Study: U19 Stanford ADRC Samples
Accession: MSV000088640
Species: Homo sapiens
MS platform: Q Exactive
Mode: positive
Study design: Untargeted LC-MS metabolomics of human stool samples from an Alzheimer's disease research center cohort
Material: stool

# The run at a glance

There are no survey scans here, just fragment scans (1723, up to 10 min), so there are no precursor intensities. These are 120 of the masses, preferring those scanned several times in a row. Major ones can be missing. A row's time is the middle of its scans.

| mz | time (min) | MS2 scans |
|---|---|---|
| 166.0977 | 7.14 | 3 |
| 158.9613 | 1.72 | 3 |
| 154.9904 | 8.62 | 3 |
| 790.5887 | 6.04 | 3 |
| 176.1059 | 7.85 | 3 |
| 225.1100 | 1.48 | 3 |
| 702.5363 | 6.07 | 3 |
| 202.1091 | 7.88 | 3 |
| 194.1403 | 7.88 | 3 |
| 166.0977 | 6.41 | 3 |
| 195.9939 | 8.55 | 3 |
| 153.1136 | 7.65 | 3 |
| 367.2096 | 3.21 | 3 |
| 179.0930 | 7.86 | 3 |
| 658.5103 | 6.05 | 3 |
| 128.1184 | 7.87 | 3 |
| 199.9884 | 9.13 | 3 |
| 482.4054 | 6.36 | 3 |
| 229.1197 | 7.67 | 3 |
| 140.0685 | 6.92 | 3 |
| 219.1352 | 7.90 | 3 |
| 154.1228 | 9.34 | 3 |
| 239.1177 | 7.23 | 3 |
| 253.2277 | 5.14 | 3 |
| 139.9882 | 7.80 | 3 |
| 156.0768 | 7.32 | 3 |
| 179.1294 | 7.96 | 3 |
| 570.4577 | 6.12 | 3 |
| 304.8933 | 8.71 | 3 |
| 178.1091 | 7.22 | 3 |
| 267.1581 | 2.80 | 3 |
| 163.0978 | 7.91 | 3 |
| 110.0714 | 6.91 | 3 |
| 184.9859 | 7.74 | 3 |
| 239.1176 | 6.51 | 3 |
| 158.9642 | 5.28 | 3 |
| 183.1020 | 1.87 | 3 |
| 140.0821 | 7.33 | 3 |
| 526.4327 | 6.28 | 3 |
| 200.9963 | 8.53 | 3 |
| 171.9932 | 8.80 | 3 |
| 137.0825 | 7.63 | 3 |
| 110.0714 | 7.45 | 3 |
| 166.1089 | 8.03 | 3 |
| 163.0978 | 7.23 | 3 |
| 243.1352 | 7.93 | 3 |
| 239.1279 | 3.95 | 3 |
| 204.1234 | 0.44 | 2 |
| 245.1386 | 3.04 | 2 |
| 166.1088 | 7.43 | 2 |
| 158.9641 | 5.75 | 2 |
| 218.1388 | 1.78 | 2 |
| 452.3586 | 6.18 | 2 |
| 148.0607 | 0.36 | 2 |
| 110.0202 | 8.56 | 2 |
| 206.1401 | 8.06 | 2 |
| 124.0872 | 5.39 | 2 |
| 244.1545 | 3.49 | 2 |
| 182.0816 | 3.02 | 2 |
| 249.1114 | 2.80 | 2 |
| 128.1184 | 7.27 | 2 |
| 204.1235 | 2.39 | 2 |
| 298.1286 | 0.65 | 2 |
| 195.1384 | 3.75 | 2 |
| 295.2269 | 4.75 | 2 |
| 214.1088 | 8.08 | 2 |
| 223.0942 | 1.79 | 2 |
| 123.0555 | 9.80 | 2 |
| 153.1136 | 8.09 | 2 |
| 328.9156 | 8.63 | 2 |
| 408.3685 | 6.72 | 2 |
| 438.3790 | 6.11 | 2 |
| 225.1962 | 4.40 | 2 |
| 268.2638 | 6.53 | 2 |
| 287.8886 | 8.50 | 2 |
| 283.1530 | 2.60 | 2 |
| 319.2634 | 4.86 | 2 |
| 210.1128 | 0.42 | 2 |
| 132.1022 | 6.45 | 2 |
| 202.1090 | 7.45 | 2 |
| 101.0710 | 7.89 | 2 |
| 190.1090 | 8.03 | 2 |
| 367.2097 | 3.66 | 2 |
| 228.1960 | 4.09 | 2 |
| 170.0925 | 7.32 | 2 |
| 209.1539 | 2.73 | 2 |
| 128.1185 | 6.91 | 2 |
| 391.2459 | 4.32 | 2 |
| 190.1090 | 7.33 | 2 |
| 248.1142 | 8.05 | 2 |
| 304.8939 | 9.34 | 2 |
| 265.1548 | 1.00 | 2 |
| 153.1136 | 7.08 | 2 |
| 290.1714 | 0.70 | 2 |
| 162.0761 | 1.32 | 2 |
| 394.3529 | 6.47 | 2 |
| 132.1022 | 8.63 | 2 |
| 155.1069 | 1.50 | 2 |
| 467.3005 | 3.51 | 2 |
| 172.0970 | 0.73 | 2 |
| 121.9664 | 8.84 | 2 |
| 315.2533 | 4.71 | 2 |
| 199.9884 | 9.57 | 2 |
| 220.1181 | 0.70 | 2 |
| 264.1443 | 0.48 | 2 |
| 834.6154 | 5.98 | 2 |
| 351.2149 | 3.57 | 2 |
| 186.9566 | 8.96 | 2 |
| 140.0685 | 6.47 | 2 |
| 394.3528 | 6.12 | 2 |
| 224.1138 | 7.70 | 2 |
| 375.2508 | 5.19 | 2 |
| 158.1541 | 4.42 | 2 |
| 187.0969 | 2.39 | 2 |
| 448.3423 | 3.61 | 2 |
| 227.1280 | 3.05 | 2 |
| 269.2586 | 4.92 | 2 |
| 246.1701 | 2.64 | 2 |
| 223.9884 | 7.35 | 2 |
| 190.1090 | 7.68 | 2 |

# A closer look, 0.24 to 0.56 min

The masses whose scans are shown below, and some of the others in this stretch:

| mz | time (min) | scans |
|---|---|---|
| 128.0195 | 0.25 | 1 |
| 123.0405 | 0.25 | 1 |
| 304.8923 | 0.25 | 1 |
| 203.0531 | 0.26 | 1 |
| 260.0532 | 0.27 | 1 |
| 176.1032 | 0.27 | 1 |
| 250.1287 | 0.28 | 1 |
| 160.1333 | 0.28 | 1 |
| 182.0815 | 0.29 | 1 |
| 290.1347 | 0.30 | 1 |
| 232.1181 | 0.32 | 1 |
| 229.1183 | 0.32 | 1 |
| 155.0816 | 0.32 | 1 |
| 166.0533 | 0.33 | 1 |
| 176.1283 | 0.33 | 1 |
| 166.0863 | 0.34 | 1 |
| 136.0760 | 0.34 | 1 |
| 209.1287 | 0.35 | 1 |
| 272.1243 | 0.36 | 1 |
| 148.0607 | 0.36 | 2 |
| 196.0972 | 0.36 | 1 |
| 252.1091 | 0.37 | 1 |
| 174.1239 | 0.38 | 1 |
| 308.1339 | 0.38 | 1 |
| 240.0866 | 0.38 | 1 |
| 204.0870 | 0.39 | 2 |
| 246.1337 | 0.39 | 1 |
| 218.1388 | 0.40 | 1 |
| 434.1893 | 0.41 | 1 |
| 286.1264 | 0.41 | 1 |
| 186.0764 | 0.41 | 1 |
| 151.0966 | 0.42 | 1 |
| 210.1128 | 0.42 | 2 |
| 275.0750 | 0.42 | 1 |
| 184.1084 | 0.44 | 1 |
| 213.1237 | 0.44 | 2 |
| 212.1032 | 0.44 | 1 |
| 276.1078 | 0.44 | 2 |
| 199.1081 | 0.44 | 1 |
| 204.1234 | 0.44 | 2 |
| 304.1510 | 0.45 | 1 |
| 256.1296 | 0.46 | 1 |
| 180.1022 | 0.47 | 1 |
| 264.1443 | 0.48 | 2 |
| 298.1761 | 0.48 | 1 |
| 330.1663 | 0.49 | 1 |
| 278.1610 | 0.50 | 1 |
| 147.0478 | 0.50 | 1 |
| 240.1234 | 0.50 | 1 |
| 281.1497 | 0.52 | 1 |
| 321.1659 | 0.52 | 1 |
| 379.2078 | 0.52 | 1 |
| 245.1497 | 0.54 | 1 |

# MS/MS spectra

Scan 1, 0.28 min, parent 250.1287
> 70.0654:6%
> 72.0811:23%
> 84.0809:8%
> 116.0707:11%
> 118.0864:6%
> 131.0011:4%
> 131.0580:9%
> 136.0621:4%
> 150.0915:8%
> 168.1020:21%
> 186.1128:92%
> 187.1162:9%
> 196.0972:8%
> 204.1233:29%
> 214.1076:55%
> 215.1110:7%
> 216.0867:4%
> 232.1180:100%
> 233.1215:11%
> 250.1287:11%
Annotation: Ion C10H20NO6+, likely [M+H]+ of C10H19NO6; structure open. Estimated probability 0.99.
Candidates for C10H19NO6 [M+H]+, with the chance of each:
  CC(C)C(NCC1(O)OCC(O)C1O)C(=O)O (in silico): 14%
  CC(C)C(NCC(=O)C(O)C(O)CO)C(=O)O: 13%
  O=C(O)CCCCNCC1(O)OCC(O)C1O: 4%
  other: 69%
Fragment ions:
  m/z 70.0654 C4H8N+ loss of C6H12O6
  m/z 72.0811 C4H10N+ loss of C6H10O6
  m/z 84.0809 C5H10N+ loss of C5H10O6
  m/z 116.0707 C5H10NO2+ loss of C5H10O4
  m/z 118.0864 C5H12NO2+ loss of C5H8O4
  m/z 150.0915 C9H12NO+
  m/z 168.1020 C9H14NO2+
  m/z 186.1128 C9H16NO3+ loss of CH2O2 + H2O
  m/z 196.0972 C10H14NO3+ loss of 3 H2O
  m/z 204.1233 C9H18NO4+ loss of CH2O2
  m/z 214.1076 C10H16NO4+ loss of 2 H2O
  m/z 216.0867 C9H14NO5+
  m/z 232.1180 C10H18NO5+ loss of H2O
  m/z 250.1287 C10H20NO6+ precursor

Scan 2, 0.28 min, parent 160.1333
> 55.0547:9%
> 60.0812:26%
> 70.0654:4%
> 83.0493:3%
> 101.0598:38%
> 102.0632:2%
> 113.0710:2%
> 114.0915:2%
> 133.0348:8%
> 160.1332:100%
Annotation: Ion formula C8H18NO2+; adduct and structure open. Estimated probability 1.00.
Fragment ions:
  m/z 55.0547 C4H7+ loss of C4H11NO2
  m/z 60.0812 C3H10N+ loss of C5H8O2
  m/z 70.0654 C4H8N+ loss of C4H10O2
  m/z 83.0493 C5H7O+
  m/z 101.0598 C5H9O2+ loss of C3H9N
  m/z 114.0915 C6H12NO+ loss of C2H6O
  m/z 160.1332 C8H18NO2+ precursor

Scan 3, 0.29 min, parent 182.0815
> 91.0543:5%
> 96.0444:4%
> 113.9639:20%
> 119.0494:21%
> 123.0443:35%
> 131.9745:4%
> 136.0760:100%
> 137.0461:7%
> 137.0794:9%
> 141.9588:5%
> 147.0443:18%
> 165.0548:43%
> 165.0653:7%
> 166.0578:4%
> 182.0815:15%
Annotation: Level 3: C9H11NO3 | [M+H]+ | Tyrosine or isomer | NC(Cc1ccc(O)cc1)C(=O)O.
Fragment ions:
  m/z 91.0543 C7H7+ loss of C2H5NO3
  m/z 119.0494 C8H7O+ loss of CH5NO2
  m/z 123.0443 C7H7O2+ loss of C2H5NO
  m/z 136.0760 C8H10NO+ loss of CH2O2
  m/z 147.0443 C9H7O2+ loss of H2O + NH3
  m/z 165.0548 C9H9O3+ loss of NH3
  m/z 182.0815 C9H12NO3+ precursor

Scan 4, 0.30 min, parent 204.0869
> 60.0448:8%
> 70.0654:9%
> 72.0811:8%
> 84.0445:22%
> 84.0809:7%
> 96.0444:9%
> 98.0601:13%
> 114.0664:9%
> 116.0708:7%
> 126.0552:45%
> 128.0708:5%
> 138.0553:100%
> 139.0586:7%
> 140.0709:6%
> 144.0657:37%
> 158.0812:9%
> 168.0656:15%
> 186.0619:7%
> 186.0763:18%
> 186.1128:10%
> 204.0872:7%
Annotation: [M+H-H2O]+ of C8H15NO6; probably N-acetylglucosamine, CC(=O)NC1C(O)OC(CO)C(O)C1O or a near isomer. Estimated probability 0.76.
Candidates for C8H15NO6 [M+H-H2O]+, with the chance of each:
  N-acetylglucosamine, CC(=O)NC1C(O)OC(CO)C(O)C1O: 44%
  N-Acetyl-D-Mannosamine, CC(=O)NC(C=O)C(O)C(O)C(O)CO: 5%
  CC(=O)NC1C(O)C(O)OC(CO)C1O: 4%
  other: 47%
Fragment ions:
  m/z 60.0448 C2H6NO+ loss of C6H8O4
  m/z 70.0654 C4H8N+ loss of C4H6O5
  m/z 72.0811 C4H10N+ loss of C4H4O5
  m/z 84.0445 C4H6NO+ loss of C4H8O4
  m/z 84.0809 C5H10N+ loss of C3H4O5
  m/z 96.0444 C5H6NO+ loss of C3H8O4
  m/z 98.0601 C5H8NO+ loss of C3H6O4
  m/z 116.0708 C5H10NO2+ loss of C3H4O3
  m/z 126.0552 C6H8NO2+ loss of C2H6O3
  m/z 128.0708 C6H10NO2+ loss of C2H4O3
  m/z 138.0553 C7H8NO2+
  m/z 140.0709 C7H10NO2+ loss of CH2O2 + H2O
  m/z 144.0657 C6H10NO3+ loss of C2H4O2
  m/z 158.0812 C7H12NO3+ loss of CH2O2
  m/z 168.0656 C8H10NO3+ loss of 2 H2O
  m/z 186.0763 C8H12NO4+ loss of H2O
  m/z 204.0872 C8H14NO5+ precursor

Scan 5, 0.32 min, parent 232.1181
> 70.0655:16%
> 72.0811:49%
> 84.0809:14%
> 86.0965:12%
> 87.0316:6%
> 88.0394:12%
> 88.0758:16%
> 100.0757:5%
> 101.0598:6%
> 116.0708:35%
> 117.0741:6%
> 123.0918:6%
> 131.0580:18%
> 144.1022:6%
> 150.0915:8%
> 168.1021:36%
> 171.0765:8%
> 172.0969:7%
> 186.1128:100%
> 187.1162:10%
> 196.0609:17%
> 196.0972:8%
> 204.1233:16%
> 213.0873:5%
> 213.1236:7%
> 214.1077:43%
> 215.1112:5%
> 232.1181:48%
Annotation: Appears at about the same time as scan 1, and together they fit one molecule, C10H19NO6, as [M+H]+ there and [M+H-H2O]+ here. The ion is then C10H18NO5+.
Fragment ions:
  m/z 70.0655 C4H8N+ loss of C6H10O5
  m/z 72.0811 C4H10N+ loss of C6H8O5
  m/z 84.0809 C5H10N+ loss of C5H8O5
  m/z 86.0965 C5H12N+ loss of C5H6O5
  m/z 88.0394 C3H6NO2+ loss of C7H12O3
  m/z 88.0758 C4H10NO+ loss of C6H8O4
  m/z 100.0757 C5H10NO+ loss of C5H8O4
  m/z 101.0598 C5H9O2+ loss of C5H9NO3
  m/z 116.0708 C5H10NO2+ loss of C5H8O3
  m/z 144.1022 C7H14NO2+ loss of C3H4O3
  m/z 150.0915 C9H12NO+
  m/z 168.1021 C9H14NO2+ loss of CH2O2 + H2O
  m/z 172.0969 C8H14NO3+ loss of C2H4O2
  m/z 186.1128 C9H16NO3+ loss of CH2O2
  m/z 196.0972 C10H14NO3+ loss of 2 H2O
  m/z 204.1233 C9H18NO4+ loss of CO
  m/z 214.1077 C10H16NO4+ loss of H2O
  m/z 232.1181 C10H18NO5+ precursor

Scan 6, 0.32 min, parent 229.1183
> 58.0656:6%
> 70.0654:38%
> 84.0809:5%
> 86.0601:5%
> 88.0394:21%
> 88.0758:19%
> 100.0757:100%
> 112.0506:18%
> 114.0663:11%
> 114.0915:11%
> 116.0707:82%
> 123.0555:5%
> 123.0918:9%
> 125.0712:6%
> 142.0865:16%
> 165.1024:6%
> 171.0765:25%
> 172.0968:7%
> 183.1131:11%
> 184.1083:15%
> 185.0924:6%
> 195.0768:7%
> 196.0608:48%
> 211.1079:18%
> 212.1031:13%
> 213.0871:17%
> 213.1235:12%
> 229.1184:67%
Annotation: Ion formula C10H17N2O4+; adduct and structure open. Estimated probability 1.00. Class: Carboxylic acids and derivatives.
Fragment ions:
  m/z 58.0656 C3H8N+ loss of C7H9NO4
  m/z 70.0654 C4H8N+ loss of C6H9NO4
  m/z 84.0809 C5H10N+ loss of C5H7NO4
  m/z 86.0601 C4H8NO+ loss of C6H9NO3
  m/z 88.0394 C3H6NO2+ loss of C7H11NO2
  m/z 88.0758 C4H10NO+ loss of C6H7NO3
  m/z 100.0757 C5H10NO+ loss of C5H7NO3
  m/z 114.0915 C6H12NO+ loss of C4H5NO3
  m/z 116.0707 C5H10NO2+ loss of C5H7NO2
  m/z 123.0555 C6H7N2O+ loss of C4H10O3
  m/z 123.0918 C7H11N2+ loss of C3H6O4
  m/z 125.0712 C6H9N2O+ loss of C4H8O3
  m/z 142.0865 C7H12NO2+ loss of C3H5NO2
  m/z 165.1024 C9H13N2O+ loss of CH2O2 + H2O
  m/z 171.0765 C7H11N2O3+ loss of C3H6O
  m/z 172.0968 C8H14NO3+ loss of C2H3NO
  m/z 183.1131 C9H15N2O2+ loss of CH2O2
  m/z 185.0924 C8H13N2O3+ loss of C2H4O
  m/z 195.0768 C9H11N2O3+
  m/z 211.1079 C10H15N2O3+ loss of H2O
  m/z 213.0871 C9H13N2O4+ loss of CH4
  m/z 229.1184 C10H17N2O4+ precursor

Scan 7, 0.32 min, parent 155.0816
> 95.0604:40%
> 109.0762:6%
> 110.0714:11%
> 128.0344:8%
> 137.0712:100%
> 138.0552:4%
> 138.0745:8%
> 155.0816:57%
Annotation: Ion C7H11N2O2+, likely [M+H]+ of C7H10N2O2; structure open. Estimated probability 0.98.
Candidates for C7H10N2O2 [M+H]+, with the chance of each:
  3-(1-methylimidazol-4-yl)propanoic acid, Cn1cnc(CCC(=O)O)c1: 13%
  other: 87%
Fragment ions:
  m/z 95.0604 C5H7N2+ loss of C2H4O2
  m/z 109.0762 C6H9N2+ loss of CH2O2
  m/z 137.0712 C7H9N2O+ loss of H2O
  m/z 138.0552 C7H8NO2+ loss of NH3
  m/z 155.0816 C7H11N2O2+ precursor

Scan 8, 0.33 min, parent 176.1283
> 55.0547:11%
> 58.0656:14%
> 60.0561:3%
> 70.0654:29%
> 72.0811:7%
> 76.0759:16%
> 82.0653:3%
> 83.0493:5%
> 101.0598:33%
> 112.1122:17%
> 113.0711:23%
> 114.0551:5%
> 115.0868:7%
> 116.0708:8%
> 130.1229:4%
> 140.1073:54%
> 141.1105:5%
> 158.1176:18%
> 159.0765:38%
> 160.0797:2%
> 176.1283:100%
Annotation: Ion C8H18NO3+, likely [M+H]+ of C8H17NO3; structure open. Estimated probability 0.98.
Candidates for C8H17NO3 [M+H]+, with the chance of each:
  5-(2-hydroxypropylamino)pentanoic acid, CC(O)CNCCCCC(=O)O: 33%
  5-(1-hydroxypropan-2-ylamino)pentanoic acid, CC(CO)NCCCCC(=O)O: 6%
  other: 61%
Fragment ions:
  m/z 55.0547 C4H7+ loss of C4H11NO3
  m/z 58.0656 C3H8N+ loss of C5H10O3
  m/z 70.0654 C4H8N+ loss of C4H10O3
  m/z 72.0811 C4H10N+ loss of C4H8O3
  m/z 76.0759 C3H10NO+ loss of C5H8O2
  m/z 82.0653 C5H8N+
  m/z 83.0493 C5H7O+
  m/z 101.0598 C5H9O2+ loss of C3H9NO
  m/z 112.1122 C7H14N+ loss of CH2O2 + H2O
  m/z 114.0551 C5H8NO2+
  m/z 116.0708 C5H10NO2+ loss of C3H8O
  m/z 130.1229 C7H16NO+ loss of CH2O2
  m/z 140.1073 C8H14NO+ loss of 2 H2O
  m/z 158.1176 C8H16NO2+ loss of H2O
  m/z 176.1283 C8H18NO3+ precursor

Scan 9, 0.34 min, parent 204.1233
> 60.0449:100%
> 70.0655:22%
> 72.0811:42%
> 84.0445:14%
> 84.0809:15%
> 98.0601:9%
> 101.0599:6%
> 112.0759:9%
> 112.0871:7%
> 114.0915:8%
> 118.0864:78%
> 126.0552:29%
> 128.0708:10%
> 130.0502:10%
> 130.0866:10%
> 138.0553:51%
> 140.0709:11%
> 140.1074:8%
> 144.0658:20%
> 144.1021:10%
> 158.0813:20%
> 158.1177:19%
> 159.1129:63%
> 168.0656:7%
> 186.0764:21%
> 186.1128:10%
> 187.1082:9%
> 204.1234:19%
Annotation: Ion formula C9H18NO4+; adduct and structure open. Estimated probability 1.00.
Fragment ions:
  m/z 60.0449 C2H6NO+ loss of C7H12O3
  m/z 70.0655 C4H8N+ loss of C5H10O4
  m/z 72.0811 C4H10N+ loss of C5H8O4
  m/z 84.0445 C4H6NO+ loss of C5H12O3
  m/z 84.0809 C5H10N+ loss of C4H8O4
  m/z 98.0601 C5H8NO+ loss of C4H10O3
  m/z 101.0599 C5H9O2+ loss of C4H9NO2
  m/z 112.0759 C6H10NO+ loss of C3H8O3
  m/z 114.0915 C6H12NO+ loss of C3H6O3
  m/z 118.0864 C5H12NO2+ loss of C4H6O2
  m/z 126.0552 C6H8NO2+
  m/z 128.0708 C6H10NO2+ loss of C3H8O2
  m/z 130.0502 C5H8NO3+ loss of C4H10O
  m/z 130.0866 C6H12NO2+ loss of C3H6O2
  m/z 138.0553 C7H8NO2+
  m/z 140.0709 C7H10NO2+
  m/z 140.1074 C8H14NO+ loss of CH2O2 + H2O
  m/z 144.0658 C6H10NO3+ loss of C3H8O
  m/z 144.1021 C7H14NO2+ loss of C2H4O2
  m/z 158.0813 C7H12NO3+ loss of C2H6O
  m/z 158.1177 C8H16NO2+ loss of CH2O2
  m/z 186.1128 C9H16NO3+ loss of H2O
  m/z 204.1234 C9H18NO4+ precursor

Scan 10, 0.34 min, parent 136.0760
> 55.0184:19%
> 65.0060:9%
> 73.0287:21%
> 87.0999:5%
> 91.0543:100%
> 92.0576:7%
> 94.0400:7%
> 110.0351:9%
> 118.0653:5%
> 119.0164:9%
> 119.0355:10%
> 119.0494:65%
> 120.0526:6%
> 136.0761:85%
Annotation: Ion formula C8H10NO+; adduct and structure open. Possibly formed in the source. Estimated probability 1.00.
Fragment ions:
  m/z 55.0184 C3H3O+ loss of C5H7N
  m/z 91.0543 C7H7+ loss of CH3NO
  m/z 118.0653 C8H8N+ loss of H2O
  m/z 119.0494 C8H7O+ loss of NH3
  m/z 136.0761 C8H10NO+ precursor

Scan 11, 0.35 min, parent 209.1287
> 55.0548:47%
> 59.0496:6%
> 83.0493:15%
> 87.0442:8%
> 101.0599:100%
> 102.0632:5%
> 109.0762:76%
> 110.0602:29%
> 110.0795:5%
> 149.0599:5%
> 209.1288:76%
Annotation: Ion formula probably C11H17N2O2+. Estimated probability 0.84.
Fragment ions:
  m/z 55.0548 C4H7+ loss of C7H10N2O2
  m/z 59.0496 C3H7O+ loss of C8H10N2O
  m/z 83.0493 C5H7O+ loss of C6H10N2O
  m/z 87.0442 C4H7O2+ loss of C7H10N2
  m/z 101.0599 C5H9O2+ loss of C6H8N2
  m/z 109.0762 C6H9N2+ loss of C5H8O2
  m/z 110.0602 C6H8NO+ loss of C5H9NO
  m/z 149.0599 C9H9O2+ loss of C2H8N2
  m/z 209.1288 C11H17N2O2+ precursor

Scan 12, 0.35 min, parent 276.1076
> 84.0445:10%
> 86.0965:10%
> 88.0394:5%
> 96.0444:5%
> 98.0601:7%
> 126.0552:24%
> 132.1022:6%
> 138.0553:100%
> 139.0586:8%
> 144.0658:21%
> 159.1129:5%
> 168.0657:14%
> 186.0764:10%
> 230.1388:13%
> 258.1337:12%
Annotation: Tentatively N-Acetylmuramic Acid, CC(=O)NC1C(O)OC(CO)C(O)C1OC(C)C(=O)O (C11H19NO8, [M+H-H2O]+). Estimated probability 0.70.
Candidates, with the chance of each:
  N-Acetylmuramic Acid, CC(=O)NC1C(O)OC(CO)C(O)C1OC(C)C(=O)O as [M+H-H2O]+: 70%
  CC(O)=NC1C2OCC(O2)C(O)C1OC(C)C(=O)O as [M+H]+: 17%
  other: 13%
Fragment ions:
  m/z 84.0445 C4H6NO+ loss of C7H12O6
  m/z 86.0965 C5H12N+ loss of C6H6O7
  m/z 88.0394 C3H6NO2+ loss of C8H12O5
  m/z 96.0444 C5H6NO+ loss of C6H12O6
  m/z 98.0601 C5H8NO+ loss of C6H10O6
  m/z 126.0552 C6H8NO2+ loss of C5H10O5
  m/z 132.1022 C6H14NO2+ loss of C5H4O5
  m/z 138.0553 C7H8NO2+ loss of C4H10O5
  m/z 144.0658 C6H10NO3+ loss of C5H8O4
  m/z 168.0657 C8H10NO3+ loss of C3H8O4
  m/z 186.0764 C8H12NO4+ loss of C3H6O3

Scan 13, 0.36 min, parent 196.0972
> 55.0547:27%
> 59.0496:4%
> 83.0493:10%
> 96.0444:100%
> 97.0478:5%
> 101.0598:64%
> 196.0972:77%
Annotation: Ion formula C10H14NO3+; adduct and structure open. Estimated probability 0.99.
Candidates for C10H13NO3 [M+H]+, with the chance of each:
  5-(4-oxo-1-pyridinyl)pentanoic acid, O=C(O)CCCCn1ccc(=O)cc1: 7%
  O=C([O-])CCCC[n+]1cccc(O)c1 (in silico): 3%
  other: 90%
Fragment ions:
  m/z 55.0547 C4H7+ loss of C6H7NO3
  m/z 59.0496 C3H7O+ loss of C7H7NO2
  m/z 83.0493 C5H7O+ loss of C5H7NO2
  m/z 96.0444 C5H6NO+ loss of C5H8O2
  m/z 101.0598 C5H9O2+ loss of C5H5NO
  m/z 196.0972 C10H14NO3+ precursor

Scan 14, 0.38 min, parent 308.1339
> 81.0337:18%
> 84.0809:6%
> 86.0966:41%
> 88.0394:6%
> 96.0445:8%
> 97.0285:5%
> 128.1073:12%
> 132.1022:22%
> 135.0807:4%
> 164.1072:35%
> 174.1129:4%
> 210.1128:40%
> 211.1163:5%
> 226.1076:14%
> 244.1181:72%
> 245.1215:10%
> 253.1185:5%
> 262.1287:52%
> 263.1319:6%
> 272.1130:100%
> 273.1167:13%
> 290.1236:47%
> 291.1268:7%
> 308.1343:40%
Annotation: Ion C12H22NO8+, likely [M+H]+ of C12H21NO8; structure open. Estimated probability 0.99.
Candidates for C12H21NO8 [M+H]+, with the chance of each:
  CC(C)CC(NC(=O)C1OC(O)C(O)C(O)C1O)C(=O)O (in silico): 14%
  CCC(C)C(NC(=O)C1OC(O)C(O)C(O)C1O)C(=O)O (in silico): 3%
  other: 83%
Fragment ions:
  m/z 81.0337 C5H5O+
  m/z 84.0809 C5H10N+
  m/z 86.0966 C5H12N+
  m/z 88.0394 C3H6NO2+
  m/z 96.0445 C5H6NO+
  m/z 97.0285 C5H5O2+
  m/z 128.1073 C7H14NO+ loss of C5H8O7
  m/z 132.1022 C6H14NO2+ loss of C6H8O6
  m/z 135.0807 C9H11O+
  m/z 164.1072 C10H14NO+
  m/z 174.1129 C8H16NO3+ loss of C4H6O5
  m/z 210.1128 C11H16NO3+
  m/z 226.1076 C11H16NO4+
  m/z 244.1181 C11H18NO5+ loss of CH2O2 + H2O
  m/z 262.1287 C11H20NO6+ loss of CH2O2
  m/z 272.1130 C12H18NO6+ loss of 2 H2O
  m/z 290.1236 C12H20NO7+ loss of H2O
  m/z 308.1343 C12H22NO8+ precursor

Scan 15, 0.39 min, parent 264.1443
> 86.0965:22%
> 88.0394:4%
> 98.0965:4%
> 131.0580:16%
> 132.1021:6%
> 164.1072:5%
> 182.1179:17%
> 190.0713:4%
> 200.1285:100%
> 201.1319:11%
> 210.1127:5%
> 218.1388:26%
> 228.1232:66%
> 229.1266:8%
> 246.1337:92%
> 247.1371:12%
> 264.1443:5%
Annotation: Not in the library, but it fragments like a known compound (CC(C)CC(NC(C=O)C(O)C(O)C(O)CO)C(=O)O) offset by -30.0106 = -CH2O. That gives C11H21NO6 ([M+H]+). The scaffold is a hypothesis.
Fragment ions:
  m/z 86.0965 C5H12N+ loss of C6H10O6
  m/z 88.0394 C3H6NO2+ loss of C8H16O4
  m/z 98.0965 C6H12N+ loss of C5H10O6
  m/z 132.1021 C6H14NO2+ loss of C5H8O4
  m/z 164.1072 C10H14NO+
  m/z 182.1179 C10H16NO2+
  m/z 190.0713 C7H12NO5+ loss of C4H10O
  m/z 200.1285 C10H18NO3+ loss of CH2O2 + H2O
  m/z 210.1127 C11H16NO3+ loss of 3 H2O
  m/z 218.1388 C10H20NO4+ loss of CH2O2
  m/z 228.1232 C11H18NO4+ loss of 2 H2O
  m/z 246.1337 C11H20NO5+ loss of H2O
  m/z 264.1443 C11H22NO6+ precursor

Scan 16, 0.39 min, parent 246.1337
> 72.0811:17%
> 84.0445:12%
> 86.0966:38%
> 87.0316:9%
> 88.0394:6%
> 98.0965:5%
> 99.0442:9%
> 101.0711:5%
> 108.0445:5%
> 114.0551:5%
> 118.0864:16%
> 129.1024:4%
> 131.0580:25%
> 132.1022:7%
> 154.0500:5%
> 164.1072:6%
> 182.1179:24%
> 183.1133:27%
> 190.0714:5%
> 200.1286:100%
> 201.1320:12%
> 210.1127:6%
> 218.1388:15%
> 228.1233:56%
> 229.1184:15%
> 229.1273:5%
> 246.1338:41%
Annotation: Ion formula C11H20NO5+; adduct and structure open. Estimated probability 0.95. Class: Carboxylic acids and derivatives.
Fragment ions:
  m/z 72.0811 C4H10N+ loss of C7H10O5
  m/z 84.0445 C4H6NO+ loss of C7H14O4
  m/z 86.0966 C5H12N+ loss of C6H8O5
  m/z 88.0394 C3H6NO2+ loss of C8H14O3
  m/z 98.0965 C6H12N+ loss of C5H8O5
  m/z 99.0442 C5H7O2+ loss of C6H13NO3
  m/z 108.0445 C6H6NO+
  m/z 114.0551 C5H8NO2+ loss of C6H12O3
  m/z 118.0864 C5H12NO2+ loss of C6H8O3
  m/z 132.1022 C6H14NO2+ loss of C5H6O3
  m/z 164.1072 C10H14NO+
  m/z 182.1179 C10H16NO2+ loss of CH2O2 + H2O
  m/z 190.0714 C7H12NO5+ loss of C4H8
  m/z 200.1286 C10H18NO3+ loss of CH2O2
  m/z 210.1127 C11H16NO3+ loss of 2 H2O
  m/z 218.1388 C10H20NO4+ loss of CO
  m/z 228.1233 C11H18NO4+ loss of H2O
  m/z 246.1338 C11H20NO5+ precursor

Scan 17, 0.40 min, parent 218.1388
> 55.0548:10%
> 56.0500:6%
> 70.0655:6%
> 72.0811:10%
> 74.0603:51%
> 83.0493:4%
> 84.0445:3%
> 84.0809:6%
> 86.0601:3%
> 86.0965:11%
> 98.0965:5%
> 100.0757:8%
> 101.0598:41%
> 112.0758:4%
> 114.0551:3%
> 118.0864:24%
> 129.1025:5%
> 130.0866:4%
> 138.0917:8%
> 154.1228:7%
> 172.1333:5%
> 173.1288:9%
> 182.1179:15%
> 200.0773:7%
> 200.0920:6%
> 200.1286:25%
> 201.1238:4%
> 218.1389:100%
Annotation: Ion formula C10H20NO4+; adduct and structure open. Estimated probability 1.00.
Fragment ions:
  m/z 55.0548 C4H7+ loss of C6H13NO4
  m/z 56.0500 C3H6N+ loss of C7H14O4
  m/z 70.0655 C4H8N+ loss of C6H12O4
  m/z 72.0811 C4H10N+ loss of C6H10O4
  m/z 74.0603 C3H8NO+ loss of C7H12O3
  m/z 83.0493 C5H7O+ loss of C5H13NO3
  m/z 84.0445 C4H6NO+ loss of C6H14O3
  m/z 84.0809 C5H10N+ loss of C5H10O4
  m/z 86.0601 C4H8NO+ loss of C6H12O3
  m/z 86.0965 C5H12N+ loss of C5H8O4
  m/z 98.0965 C6H12N+ loss of C4H8O4
  m/z 100.0757 C5H10NO+ loss of C5H10O3
  m/z 101.0598 C5H9O2+ loss of C5H11NO2
  m/z 112.0758 C6H10NO+ loss of C4H10O3
  m/z 114.0551 C5H8NO2+ loss of C5H12O2
  m/z 118.0864 C5H12NO2+ loss of C5H8O2
  m/z 130.0866 C6H12NO2+ loss of C4H8O2
  m/z 138.0917 C8H12NO+
  m/z 154.1228 C9H16NO+ loss of CH2O2 + H2O
  m/z 172.1333 C9H18NO2+ loss of CH2O2
  m/z 182.1179 C10H16NO2+ loss of 2 H2O
  m/z 200.1286 C10H18NO3+ loss of H2O
  m/z 218.1389 C10H20NO4+ precursor

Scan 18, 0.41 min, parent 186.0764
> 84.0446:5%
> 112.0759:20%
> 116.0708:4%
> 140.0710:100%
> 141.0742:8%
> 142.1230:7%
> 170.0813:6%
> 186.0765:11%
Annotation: Appears at about the same time as scan 4, and the two masses fit one molecule, C8H15NO6, as [M+H-H2O]+ there and [M+H-2H2O]+ here. That would make the ion C8H12NO4+.
Candidates for C8H11NO4 [M+H]+, with the chance of each:
  1-(2-oxopropanoyl)pyrrolidine-2-carboxylic acid, CC(=O)C(=O)N1CCCC1C(=O)O: 23%
  other: 77%
Fragment ions:
  m/z 84.0446 C4H6NO+ loss of C4H6O3
  m/z 112.0759 C6H10NO+ loss of C2H2O3
  m/z 116.0708 C5H10NO2+ loss of C3H2O2
  m/z 140.0710 C7H10NO2+ loss of CH2O2
  m/z 186.0765 C8H12NO4+ precursor

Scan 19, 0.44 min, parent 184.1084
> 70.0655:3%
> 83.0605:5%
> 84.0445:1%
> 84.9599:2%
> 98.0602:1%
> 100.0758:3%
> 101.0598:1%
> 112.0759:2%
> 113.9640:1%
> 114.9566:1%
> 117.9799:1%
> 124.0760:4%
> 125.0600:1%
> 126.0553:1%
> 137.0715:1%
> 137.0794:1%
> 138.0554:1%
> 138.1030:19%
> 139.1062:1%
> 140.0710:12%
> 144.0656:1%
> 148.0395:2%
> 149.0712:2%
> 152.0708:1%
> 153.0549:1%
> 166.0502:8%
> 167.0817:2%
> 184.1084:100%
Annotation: Ion formula probably C8H14N3O2+. A better scan would help confirm this. Estimated probability 0.88.
Fragment ions:
  m/z 70.0655 C4H8N+ loss of C4H6N2O2
  m/z 83.0605 C4H7N2+ loss of C4H7NO2
  m/z 84.0445 C4H6NO+ loss of C4H8N2O
  m/z 98.0602 C5H8NO+ loss of C3H6N2O
  m/z 100.0758 C5H10NO+ loss of C3H4N2O
  m/z 101.0598 C5H9O2+ loss of C3H5N3
  m/z 112.0759 C6H10NO+ loss of C2H4N2O
  m/z 124.0760 C7H10NO+ loss of CH4N2O
  m/z 125.0600 C7H9O2+ loss of CH5N3
  m/z 126.0553 C6H8NO2+ loss of C2H6N2
  m/z 137.0715 C7H9N2O+ loss of CH5NO
  m/z 138.0554 C7H8NO2+ loss of CH6N2
  m/z 138.1030 C7H12N3+ loss of CH2O2
  m/z 140.0710 C7H10NO2+ loss of CH4N2
  m/z 149.0712 C8H9N2O+ loss of H2O + NH3
  m/z 167.0817 C8H11N2O2+ loss of NH3
  m/z 184.1084 C8H14N3O2+ precursor

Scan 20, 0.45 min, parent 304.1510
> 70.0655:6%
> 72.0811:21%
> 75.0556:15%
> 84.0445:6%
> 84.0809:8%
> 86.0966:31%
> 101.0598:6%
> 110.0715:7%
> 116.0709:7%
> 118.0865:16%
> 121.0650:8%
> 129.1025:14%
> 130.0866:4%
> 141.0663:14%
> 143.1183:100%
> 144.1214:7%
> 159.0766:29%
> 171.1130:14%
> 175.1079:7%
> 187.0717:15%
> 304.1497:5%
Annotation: Ion C12H22N3O6+, likely [M+H]+ of C12H21N3O6; structure open. Estimated probability 0.98.
Candidates for C12H21N3O6 [M+H]+, with the chance of each:
  Gly-Ile-Asp, CCC(C)C(NC(=O)CN)C(=O)NC(CC(=O)O)C(=O)O: 9%
  Gly-Leu-Asp, CC(C)CC(NC(=O)CN)C(=O)NC(CC(=O)O)C(=O)O: 4%
  other: 87%
Fragment ions:
  m/z 70.0655 C4H8N+
  m/z 72.0811 C4H10N+
  m/z 75.0556 C2H7N2O+
  m/z 84.0445 C4H6NO+
  m/z 84.0809 C5H10N+
  m/z 86.0966 C5H12N+
  m/z 101.0598 C5H9O2+
  m/z 110.0715 C5H8N3+ loss of C7H14O6
  m/z 116.0709 C5H10NO2+ loss of C7H12N2O4
  m/z 118.0865 C5H12NO2+ loss of C7H10N2O4
  m/z 121.0650 C8H9O+ loss of C4H13N3O5
  m/z 129.1025 C6H13N2O+ loss of C6H9NO5
  m/z 130.0866 C6H12NO2+ loss of C6H10N2O4
  m/z 141.0663 C6H9N2O2+ loss of C6H13NO4
  m/z 143.1183 C7H15N2O+ loss of C5H7NO5
  m/z 159.0766 C6H11N2O3+ loss of C6H11NO3
  m/z 171.1130 C8H15N2O2+ loss of C4H7NO4
  m/z 175.1079 C7H15N2O3+ loss of C5H7NO3
  m/z 187.0717 C7H11N2O4+ loss of C5H11NO2
  m/z 304.1497 C12H22N3O6+ precursor

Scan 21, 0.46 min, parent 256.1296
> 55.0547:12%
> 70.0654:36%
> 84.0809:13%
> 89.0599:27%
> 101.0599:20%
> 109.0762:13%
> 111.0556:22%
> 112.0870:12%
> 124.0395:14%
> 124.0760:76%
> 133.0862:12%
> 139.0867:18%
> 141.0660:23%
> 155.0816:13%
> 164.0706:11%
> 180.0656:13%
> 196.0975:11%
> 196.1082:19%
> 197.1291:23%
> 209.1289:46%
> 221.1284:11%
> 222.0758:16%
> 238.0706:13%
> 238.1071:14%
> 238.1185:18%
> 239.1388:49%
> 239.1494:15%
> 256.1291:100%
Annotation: Ion formula probably C11H18N3O4+. Estimated probability 0.77.
Fragment ions:
  m/z 55.0547 C4H7+
  m/z 70.0654 C4H8N+ loss of C7H10N2O4
  m/z 84.0809 C5H10N+ loss of C6H8N2O4
  m/z 89.0599 C4H9O2+ loss of C7H9N3O2
  m/z 101.0599 C5H9O2+ loss of C6H9N3O2
  m/z 109.0762 C6H9N2+ loss of C5H9NO4
  m/z 111.0556 C5H7N2O+ loss of C6H11NO3
  m/z 112.0870 C5H10N3+ loss of C6H8O4
  m/z 124.0395 C6H6NO2+ loss of C5H12N2O2
  m/z 124.0760 C7H10NO+ loss of C4H8N2O3
  m/z 133.0862 C6H13O3+ loss of C5H5N3O
  m/z 139.0867 C7H11N2O+ loss of C4H7NO3
  m/z 141.0660 C6H9N2O2+ loss of C5H9NO2
  m/z 155.0816 C7H11N2O2+ loss of C4H7NO2
  m/z 164.0706 C9H10NO2+ loss of C2H8N2O2
  m/z 180.0656 C9H10NO3+ loss of C2H8N2O
  m/z 196.0975 C10H14NO3+ loss of CH4N2O
  m/z 196.1082 C9H14N3O2+ loss of C2H4O2
  m/z 197.1291 C10H17N2O2+ loss of CHNO2
  m/z 238.1185 C11H16N3O3+ loss of H2O
  m/z 256.1291 C11H18N3O4+ precursor

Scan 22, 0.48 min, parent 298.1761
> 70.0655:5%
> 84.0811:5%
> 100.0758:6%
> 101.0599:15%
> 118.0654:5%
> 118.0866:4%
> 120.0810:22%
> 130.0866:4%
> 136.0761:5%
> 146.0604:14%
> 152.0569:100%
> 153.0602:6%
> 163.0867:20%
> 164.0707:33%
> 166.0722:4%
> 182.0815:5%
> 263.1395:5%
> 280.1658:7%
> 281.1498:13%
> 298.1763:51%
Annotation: Ion C14H24N3O4+, likely [M+NH4]+ of C14H20N2O4; structure open. Estimated probability 0.74.
Fragment ions:
  m/z 70.0655 C4H8N+
  m/z 84.0811 C5H10N+
  m/z 100.0758 C5H10NO+ loss of C9H14N2O3
  m/z 101.0599 C5H9O2+ loss of C9H15N3O2
  m/z 118.0654 C8H8N+ loss of C6H16N2O4
  m/z 118.0866 C5H12NO2+ loss of C9H12N2O2
  m/z 120.0810 C8H10N+ loss of C6H14N2O4
  m/z 130.0866 C6H12NO2+ loss of C8H12N2O2
  m/z 136.0761 C8H10NO+ loss of C6H14N2O3
  m/z 146.0604 C9H8NO+
  m/z 163.0867 C9H11N2O+ loss of C5H13NO3
  m/z 164.0707 C9H10NO2+ loss of C5H14N2O2
  m/z 182.0815 C9H12NO3+ loss of C5H12N2O
  m/z 263.1395 C14H19N2O3+ loss of H2O + NH3
  m/z 280.1658 C14H22N3O3+ loss of H2O
  m/z 281.1498 C14H21N2O4+ loss of NH3
  m/z 298.1763 C14H24N3O4+ precursor

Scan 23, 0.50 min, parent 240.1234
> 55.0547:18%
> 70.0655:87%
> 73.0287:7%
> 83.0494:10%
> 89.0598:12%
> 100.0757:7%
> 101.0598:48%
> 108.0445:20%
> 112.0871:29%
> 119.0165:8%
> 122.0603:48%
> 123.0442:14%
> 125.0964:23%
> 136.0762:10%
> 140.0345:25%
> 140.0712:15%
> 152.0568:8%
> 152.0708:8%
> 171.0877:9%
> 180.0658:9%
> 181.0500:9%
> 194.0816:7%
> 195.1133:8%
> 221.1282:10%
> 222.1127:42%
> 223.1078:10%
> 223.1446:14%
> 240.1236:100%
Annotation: Ion formula C12H18NO4+; adduct and structure open. Estimated probability 0.99.
Fragment ions:
  m/z 55.0547 C4H7+ loss of C8H11NO4
  m/z 70.0655 C4H8N+ loss of C8H10O4
  m/z 73.0287 C3H5O2+ loss of C9H13NO2
  m/z 83.0494 C5H7O+ loss of C7H11NO3
  m/z 89.0598 C4H9O2+ loss of C8H9NO2
  m/z 100.0757 C5H10NO+ loss of C7H8O3
  m/z 101.0598 C5H9O2+ loss of C7H9NO2
  m/z 108.0445 C6H6NO+ loss of C6H12O3
  m/z 122.0603 C7H8NO+ loss of C5H10O3
  m/z 123.0442 C7H7O2+ loss of C5H11NO2
  m/z 125.0964 C8H13O+ loss of C4H5NO3
  m/z 136.0762 C8H10NO+ loss of C4H8O3
  m/z 140.0345 C6H6NO3+ loss of C6H12O
  m/z 140.0712 C7H10NO2+ loss of C5H8O2
  m/z 152.0708 C8H10NO2+ loss of C4H8O2
  m/z 180.0658 C9H10NO3+ loss of C3H8O
  m/z 181.0500 C9H9O4+ loss of C3H9N
  m/z 194.0816 C10H12NO3+ loss of C2H6O
  m/z 222.1127 C12H16NO3+ loss of H2O
  m/z 240.1236 C12H18NO4+ precursor

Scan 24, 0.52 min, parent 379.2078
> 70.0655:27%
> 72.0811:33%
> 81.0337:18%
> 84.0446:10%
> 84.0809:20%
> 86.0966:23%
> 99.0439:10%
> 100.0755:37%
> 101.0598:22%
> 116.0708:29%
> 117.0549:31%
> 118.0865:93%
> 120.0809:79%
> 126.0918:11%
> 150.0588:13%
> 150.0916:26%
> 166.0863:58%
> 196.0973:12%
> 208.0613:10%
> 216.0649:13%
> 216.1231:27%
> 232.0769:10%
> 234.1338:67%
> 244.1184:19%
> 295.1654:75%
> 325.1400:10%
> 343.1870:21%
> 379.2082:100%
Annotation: Ion C16H31N2O8+, likely [M+H]+ of C16H30N2O8; structure open. Estimated probability 0.97.
Candidates for C16H30N2O8 [M+H]+, with the chance of each:
  CC(C)C(NC(=O)C(NCC(=O)C(O)C(O)C(O)CO)C(C)C)C(=O)O (in silico): 14%
  other: 86%
Fragment ions:
  m/z 70.0655 C4H8N+
  m/z 72.0811 C4H10N+
  m/z 81.0337 C5H5O+
  m/z 84.0446 C4H6NO+
  m/z 84.0809 C5H10N+
  m/z 86.0966 C5H12N+
  m/z 99.0439 C5H7O2+
  m/z 100.0755 C5H10NO+
  m/z 101.0598 C5H9O2+
  m/z 116.0708 C5H10NO2+
  m/z 117.0549 C5H9O3+
  m/z 118.0865 C5H12NO2+
  m/z 120.0809 C8H10N+
  m/z 126.0918 C7H12NO+
  m/z 150.0916 C9H12NO+
  m/z 166.0863 C9H12NO2+
  m/z 196.0973 C10H14NO3+
  m/z 208.0613 C10H10NO4+
  m/z 216.1231 C10H18NO4+ loss of C6H13NO4
  m/z 234.1338 C10H20NO5+ loss of C6H11NO3
  m/z 244.1184 C11H18NO5+ loss of C5H13NO3
  m/z 295.1654 C15H23N2O4+
  m/z 343.1870 C16H27N2O6+ loss of 2 H2O
  m/z 379.2082 C16H31N2O8+ precursor

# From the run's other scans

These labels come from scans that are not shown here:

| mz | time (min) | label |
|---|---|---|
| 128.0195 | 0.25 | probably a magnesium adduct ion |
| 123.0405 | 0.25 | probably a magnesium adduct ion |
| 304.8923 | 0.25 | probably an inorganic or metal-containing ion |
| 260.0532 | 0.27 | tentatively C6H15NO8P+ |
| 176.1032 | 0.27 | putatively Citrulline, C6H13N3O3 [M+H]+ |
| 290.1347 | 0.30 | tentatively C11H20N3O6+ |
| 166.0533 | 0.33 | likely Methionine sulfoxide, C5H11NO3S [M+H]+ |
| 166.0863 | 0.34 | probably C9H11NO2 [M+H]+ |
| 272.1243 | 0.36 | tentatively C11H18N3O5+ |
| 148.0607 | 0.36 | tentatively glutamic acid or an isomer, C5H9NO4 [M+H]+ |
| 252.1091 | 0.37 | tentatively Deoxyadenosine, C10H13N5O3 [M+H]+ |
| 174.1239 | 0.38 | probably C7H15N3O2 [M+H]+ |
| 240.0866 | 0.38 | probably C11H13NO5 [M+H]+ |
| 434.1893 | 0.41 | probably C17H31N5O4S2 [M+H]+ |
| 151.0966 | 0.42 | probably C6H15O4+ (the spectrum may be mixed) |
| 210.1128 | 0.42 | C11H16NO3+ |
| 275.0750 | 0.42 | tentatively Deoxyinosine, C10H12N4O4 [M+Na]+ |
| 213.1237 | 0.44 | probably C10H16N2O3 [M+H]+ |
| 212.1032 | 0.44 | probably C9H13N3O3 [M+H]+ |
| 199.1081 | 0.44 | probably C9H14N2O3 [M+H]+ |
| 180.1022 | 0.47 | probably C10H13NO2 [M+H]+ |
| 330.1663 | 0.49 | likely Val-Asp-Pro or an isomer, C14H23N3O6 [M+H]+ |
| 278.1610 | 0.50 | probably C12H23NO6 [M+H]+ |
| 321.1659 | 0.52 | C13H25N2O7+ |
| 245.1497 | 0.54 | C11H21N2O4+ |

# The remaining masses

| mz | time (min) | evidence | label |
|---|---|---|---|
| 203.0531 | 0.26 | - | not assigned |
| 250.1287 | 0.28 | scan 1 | probably C10H19NO6 [M+H]+ |
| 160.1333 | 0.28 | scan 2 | C8H18NO2+ |
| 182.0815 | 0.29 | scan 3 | tentatively Tyrosine or an isomer, C9H11NO3 [M+H]+ |
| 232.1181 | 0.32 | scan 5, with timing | probably [M+H-H2O]+ of the molecule that gives 250.1287 (C10H19NO6) |
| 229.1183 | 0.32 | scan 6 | C10H17N2O4+ |
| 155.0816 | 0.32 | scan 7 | probably C7H10N2O2 [M+H]+ |
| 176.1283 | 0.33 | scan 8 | probably C8H17NO3 [M+H]+ |
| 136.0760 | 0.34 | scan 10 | C8H10NO+ |
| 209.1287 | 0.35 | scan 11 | tentatively C11H17N2O2+ |
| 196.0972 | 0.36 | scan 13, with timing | probably [M+H-NH3]+ of the molecule that gives 213.1237 (C10H16N2O3) |
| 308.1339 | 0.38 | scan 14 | probably C12H21NO8 [M+H]+ |
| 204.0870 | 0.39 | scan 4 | likely N-acetylglucosamine or an isomer, C8H15NO6 [M+H-H2O]+ |
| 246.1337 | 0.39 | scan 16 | C11H20NO5+ |
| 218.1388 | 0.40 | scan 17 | C10H20NO4+ |
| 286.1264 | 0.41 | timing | probably [M+Na]+ of the molecule that gives 264.1443 (C11H21NO6) |
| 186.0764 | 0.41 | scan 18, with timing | probably [M+H-2H2O]+ of the molecule that gives 204.0870 (likely N-acetylglucosamine or an isomer) |
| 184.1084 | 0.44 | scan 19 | tentatively C8H14N3O2+ |
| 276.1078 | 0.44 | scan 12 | tentatively N-Acetylmuramic Acid, C11H19NO8 [M+H-H2O]+ |
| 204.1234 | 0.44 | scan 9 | C9H18NO4+ |
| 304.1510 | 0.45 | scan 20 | probably C12H21N3O6 [M+H]+ |
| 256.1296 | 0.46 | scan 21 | tentatively C11H18N3O4+ |
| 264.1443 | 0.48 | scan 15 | probably C11H21NO6 [M+H]+ |
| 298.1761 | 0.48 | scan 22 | probably C14H20N2O4 [M+NH4]+ |
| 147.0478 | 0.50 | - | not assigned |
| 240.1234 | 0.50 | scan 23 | C12H18NO4+ |
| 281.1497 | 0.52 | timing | probably [M+H]+ of the molecule that gives 298.1761 (C14H20N2O4) |
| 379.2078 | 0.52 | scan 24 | probably C16H30N2O8 [M+H]+ |

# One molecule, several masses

- At 0.28 min, 2 masses probably come from one molecule, C10H19NO6: 250.1287 [M+H]+ and 232.1181 [M+H-H2O]+.
- At 0.39 min, 2 masses probably come from one molecule, likely N-acetylglucosamine or an isomer (C8H15NO6): 204.0870 [M+H-H2O]+ and 186.0764 [M+H-2H2O]+.
- At 0.44 min, 2 masses probably come from one molecule, C10H16N2O3: 213.1237 [M+H]+ and 196.0972 [M+H-NH3]+.
- At 0.48 min, 2 masses probably come from one molecule, C11H21NO6: 264.1443 [M+H]+ and 286.1264 [M+Na]+.
- At 0.48 min, 2 masses probably come from one molecule, C14H20N2O4: 298.1761 [M+NH4]+ and 281.1497 [M+H]+.